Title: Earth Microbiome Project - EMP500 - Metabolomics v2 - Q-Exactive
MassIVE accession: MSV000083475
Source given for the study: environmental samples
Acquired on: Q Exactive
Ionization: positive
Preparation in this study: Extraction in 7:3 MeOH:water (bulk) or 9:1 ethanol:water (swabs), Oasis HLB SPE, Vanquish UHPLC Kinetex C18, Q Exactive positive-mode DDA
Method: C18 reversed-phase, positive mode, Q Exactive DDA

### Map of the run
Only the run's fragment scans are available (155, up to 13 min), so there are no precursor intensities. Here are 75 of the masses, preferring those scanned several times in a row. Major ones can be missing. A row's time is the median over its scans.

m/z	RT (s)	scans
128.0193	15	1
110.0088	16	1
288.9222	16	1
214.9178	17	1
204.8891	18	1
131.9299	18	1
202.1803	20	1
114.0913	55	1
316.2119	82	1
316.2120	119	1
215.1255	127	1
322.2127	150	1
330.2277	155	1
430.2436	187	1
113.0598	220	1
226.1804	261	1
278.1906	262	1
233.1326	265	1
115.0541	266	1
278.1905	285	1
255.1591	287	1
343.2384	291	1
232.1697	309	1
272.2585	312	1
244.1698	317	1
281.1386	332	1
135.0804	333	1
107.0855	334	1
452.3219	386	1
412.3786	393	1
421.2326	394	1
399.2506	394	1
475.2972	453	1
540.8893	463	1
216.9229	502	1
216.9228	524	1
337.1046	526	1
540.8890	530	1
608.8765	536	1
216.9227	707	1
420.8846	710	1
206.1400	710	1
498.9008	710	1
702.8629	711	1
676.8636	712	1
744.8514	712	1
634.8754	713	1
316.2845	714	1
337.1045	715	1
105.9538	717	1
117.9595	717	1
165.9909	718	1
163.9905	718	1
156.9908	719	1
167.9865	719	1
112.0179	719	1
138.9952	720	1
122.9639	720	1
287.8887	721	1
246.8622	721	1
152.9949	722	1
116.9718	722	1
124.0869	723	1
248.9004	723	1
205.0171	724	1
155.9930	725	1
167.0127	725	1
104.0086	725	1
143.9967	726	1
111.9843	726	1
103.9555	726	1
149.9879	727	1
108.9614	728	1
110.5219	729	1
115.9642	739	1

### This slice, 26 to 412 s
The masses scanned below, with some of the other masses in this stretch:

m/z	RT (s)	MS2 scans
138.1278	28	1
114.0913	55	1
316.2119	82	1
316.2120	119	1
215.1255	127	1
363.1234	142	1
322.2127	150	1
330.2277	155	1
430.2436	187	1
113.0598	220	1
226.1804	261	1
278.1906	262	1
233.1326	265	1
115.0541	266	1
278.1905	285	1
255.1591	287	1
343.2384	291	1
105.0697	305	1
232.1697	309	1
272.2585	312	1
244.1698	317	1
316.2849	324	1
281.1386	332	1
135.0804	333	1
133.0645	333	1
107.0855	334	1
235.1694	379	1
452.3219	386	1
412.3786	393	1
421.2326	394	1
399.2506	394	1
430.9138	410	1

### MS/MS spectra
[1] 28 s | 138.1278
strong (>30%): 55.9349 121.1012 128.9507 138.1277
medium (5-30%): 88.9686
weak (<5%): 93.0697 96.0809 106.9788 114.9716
Assigned product ions: 121.1012 C9H13+, 96.0809 C6H10N+, 93.0697 C7H9+. The ion is C9H16N+.

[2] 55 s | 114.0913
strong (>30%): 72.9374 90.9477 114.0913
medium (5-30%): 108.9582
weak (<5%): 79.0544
Tentative composition C6H12NO+. Some main peaks are unassigned, so the spectrum may be mixed.

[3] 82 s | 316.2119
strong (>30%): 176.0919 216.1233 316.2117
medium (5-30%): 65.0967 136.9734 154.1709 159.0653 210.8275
Assigned ions: 216.1233 C10H18NO4+, 176.0919 C7H14NO4+, 159.0653 C7H11O4+. Tentatively COC(=O)CCC(=O)OCCN1C(C)(C)CC(O)CC1(C)C (C16H29NO5, [M+H]+). Estimated probability 0.62.
Chance of each structure for C16H29NO5 [M+H]+:
- COC(=O)CCC(=O)OCCN1C(C)(C)CC(O)CC1(C)C 62%
- C=C(CC(=O)OC)OOCCN1C(C)(C)CC(O)CC1(C)C 6%
- COC(=O)CCC(=O)OCCN1C(C)(C)CCC(O)C1(C)C 3%
- other 29%

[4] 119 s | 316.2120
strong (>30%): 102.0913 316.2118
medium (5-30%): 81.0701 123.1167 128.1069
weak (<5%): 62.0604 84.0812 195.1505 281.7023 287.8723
Assigned product ions: 123.1167 C9H15+, 102.0913 C5H12NO+, 81.0701 C6H9+. C16H30NO5+; most likely C16H29NO5 as [M+H]+. No structure assigned. Estimated probability 0.89. Likely class: Fatty Acyls.
Chance of each structure for C16H29NO5 [M+H]+:
- COC(=O)CCC(=O)OCCN1C(C)(C)CC(O)CC1(C)C 11%
- CC1(C)CC(OC(=O)CCCC(=O)O)CC(C)(C)N1CCO (in silico) 3%
- COC(=O)CCC(=O)OC1CC(C)(C)N(CCO)C(C)(C)C1 (in silico) 3%
- other 83%

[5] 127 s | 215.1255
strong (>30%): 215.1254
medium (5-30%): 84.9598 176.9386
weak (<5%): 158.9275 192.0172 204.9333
Likely inorganic or metal-containing ion. This scan alone may not settle the call. Estimated probability 0.73.

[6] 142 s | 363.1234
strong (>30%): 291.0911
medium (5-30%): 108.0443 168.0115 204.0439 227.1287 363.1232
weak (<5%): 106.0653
Unknown.

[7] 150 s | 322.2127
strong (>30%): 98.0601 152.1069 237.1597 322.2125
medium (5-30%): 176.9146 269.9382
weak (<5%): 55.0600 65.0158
Fragments: 237.1597 C13H21N2O2+, 152.1069 C9H14NO+, 98.0601 C5H8NO+. C17H28N3O3+; most likely C17H27N3O3 as [M+H]+. No structure assigned. Estimated probability 0.72.

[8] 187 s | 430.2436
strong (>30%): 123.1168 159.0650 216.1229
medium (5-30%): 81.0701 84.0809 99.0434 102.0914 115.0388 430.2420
Assigned product ions: 216.1229 C10H18NO4+, 159.0650 C7H11O4+, 123.1168 C9H15+, 115.0388 C5H7O3+. Likely COC(=O)CCC(=O)OCCN1C(C)(C)CC(OC(=O)CCC(=O)OC)CC1(C)C (C21H35NO8, [M+H]+). Estimated probability 0.77. Likely class: Carboxylic acids and derivatives.
Chance of each structure for C21H35NO8 [M+H]+:
- COC(=O)CCC(=O)OCCN1C(C)(C)CC(OC(=O)CCC(=O)OC)CC1(C)C 77%
- other 23%

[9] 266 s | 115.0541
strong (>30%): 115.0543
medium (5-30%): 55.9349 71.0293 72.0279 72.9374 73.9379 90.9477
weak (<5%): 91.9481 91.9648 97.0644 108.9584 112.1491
Likely inorganic or metal-containing ion. This scan alone may not settle the call. Estimated probability 0.78.

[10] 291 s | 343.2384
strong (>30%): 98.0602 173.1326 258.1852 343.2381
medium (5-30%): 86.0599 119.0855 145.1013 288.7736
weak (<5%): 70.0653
Candidate ion formulas, none certain: C21H31N2O2+, score 0.82. If right, neutral C21H30N2O2, [M+H]+. Assuming C21H31N2O2+: fragments: 258.1852 C17H24NO+, 173.1326 C13H17+, 98.0602 C5H8NO+.

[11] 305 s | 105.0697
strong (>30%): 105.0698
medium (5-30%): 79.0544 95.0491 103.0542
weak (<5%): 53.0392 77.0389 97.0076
The ion is C8H9+.

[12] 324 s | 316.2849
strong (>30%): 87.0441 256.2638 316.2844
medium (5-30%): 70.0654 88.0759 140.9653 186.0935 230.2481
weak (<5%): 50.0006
Assigned ions: 256.2638 C16H34NO+, 230.2481 C14H32NO+, 88.0759 C4H10NO+, 87.0441 C4H7O2+. [M+H]+ of C18H37NO3; a weak lead is 2-[dodecyl(2-hydroxyethyl)amino]ethyl acetate, CCCCCCCCCCCCN(CCO)CCOC(C)=O or something close to it. Estimated probability 0.51.
Chance of each structure for C18H37NO3 [M+H]+:
- 2-[dodecyl(2-hydroxyethyl)amino]ethyl acetate, CCCCCCCCCCCCN(CCO)CCOC(C)=O 35%
- other 65%

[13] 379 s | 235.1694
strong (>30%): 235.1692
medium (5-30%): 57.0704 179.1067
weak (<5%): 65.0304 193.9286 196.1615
Fragments: 179.1067 C11H15O2+, 57.0704 C4H9+. C15H23O2+; most likely C15H22O2 as [M+H]+. No structure assigned. Estimated probability 0.86.
Chance of each structure for C15H22O2 [M+H]+:
- 3,5-Ditert-butyl-4-hydroxybenzaldehyde, CC(C)(C)c1cc(C=O)cc(C(C)(C)C)c1O 38%
- 3,5-Di-tert-butylsalicylaldehyde, CC(C)(C)c1cc(C=O)c(O)c(C(C)(C)C)c1 8%
- 1-(4-butoxyphenyl)pentan-1-one, CCCCOc1ccc(C(=O)CCCC)cc1 7%
- other 47%

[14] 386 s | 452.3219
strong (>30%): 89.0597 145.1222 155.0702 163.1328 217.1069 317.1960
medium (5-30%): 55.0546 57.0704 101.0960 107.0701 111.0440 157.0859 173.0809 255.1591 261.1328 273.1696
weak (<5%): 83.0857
Assigned ions: 163.1328 C8H19O3+, 155.0702 C8H11O3+. Likely Bis[2-(2-butoxyethoxy)ethyl] hexandioate, CCCCOCCOCCOC(=O)CCCCC(=O)OCCOCCOCCCC (C22H42O8, [M+NH4]+). Estimated probability 0.71.
Chance of each structure for C22H42O8 [M+NH4]+:
- Bis[2-(2-butoxyethoxy)ethyl] hexandioate, CCCCOCCOCCOC(=O)CCCCC(=O)OCCOCCOCCCC 71%
- bis[2-(2-butoxyethoxy)ethyl] 2-propylpropanedioate, CCCCOCCOCCOC(=O)C(CCC)C(=O)OCCOCCOCCCC 3%
- other 26%

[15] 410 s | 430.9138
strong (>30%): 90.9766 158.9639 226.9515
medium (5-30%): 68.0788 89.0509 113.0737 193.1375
Likely salt cluster ion. Estimated probability 0.84.

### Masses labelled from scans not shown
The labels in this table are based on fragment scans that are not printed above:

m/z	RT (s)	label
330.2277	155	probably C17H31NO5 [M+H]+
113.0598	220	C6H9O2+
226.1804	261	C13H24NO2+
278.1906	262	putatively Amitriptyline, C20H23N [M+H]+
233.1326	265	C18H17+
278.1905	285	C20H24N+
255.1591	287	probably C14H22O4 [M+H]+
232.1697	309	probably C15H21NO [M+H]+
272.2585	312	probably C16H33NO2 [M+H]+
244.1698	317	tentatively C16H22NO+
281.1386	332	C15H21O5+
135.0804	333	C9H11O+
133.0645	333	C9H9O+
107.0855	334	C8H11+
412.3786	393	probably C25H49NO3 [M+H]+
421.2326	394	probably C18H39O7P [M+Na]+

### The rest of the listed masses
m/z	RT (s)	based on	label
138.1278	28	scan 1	probably C9H16N+
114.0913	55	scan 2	tentatively C6H12NO+ (the spectrum may be mixed)
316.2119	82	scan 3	tentatively COC(=O)CCC(=O)OCCN1C(C)(C)CC(O)CC1(C)C, C16H29NO5 [M+H]+, usually a lab contaminant
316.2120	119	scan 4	probably C16H29NO5 [M+H]+
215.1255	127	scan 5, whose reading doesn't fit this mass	no label
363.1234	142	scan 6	no label
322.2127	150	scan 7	probably C17H27N3O3 [M+H]+
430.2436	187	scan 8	likely COC(=O)CCC(=O)OCCN1C(C)(C)CC(OC(=O)CCC(=O)OC)CC1(C)C, C21H35NO8 [M+H]+, usually a lab contaminant
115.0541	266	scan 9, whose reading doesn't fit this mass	no label
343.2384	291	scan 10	no label
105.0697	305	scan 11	probably C8H9+
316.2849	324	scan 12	tentatively 2-[dodecyl(2-hydroxyethyl)amino]ethyl acetate or an isomer, C18H37NO3 [M+H]+, usually a lab contaminant
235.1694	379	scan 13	probably C15H22O2 [M+H]+
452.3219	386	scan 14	likely Bis[2-(2-butoxyethoxy)ethyl] hexandioate, C22H42O8 [M+NH4]+, usually a lab contaminant
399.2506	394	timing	probably [M+H]+ of the molecule that gives 421.2326 (C18H39O7P)
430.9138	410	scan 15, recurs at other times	probably a salt cluster ion (perhaps background, or a peak's tail)

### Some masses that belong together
- At 394 s, 2 masses probably come from one molecule, C18H39O7P: 421.2326 [M+Na]+ and 399.2506 [M+H]+.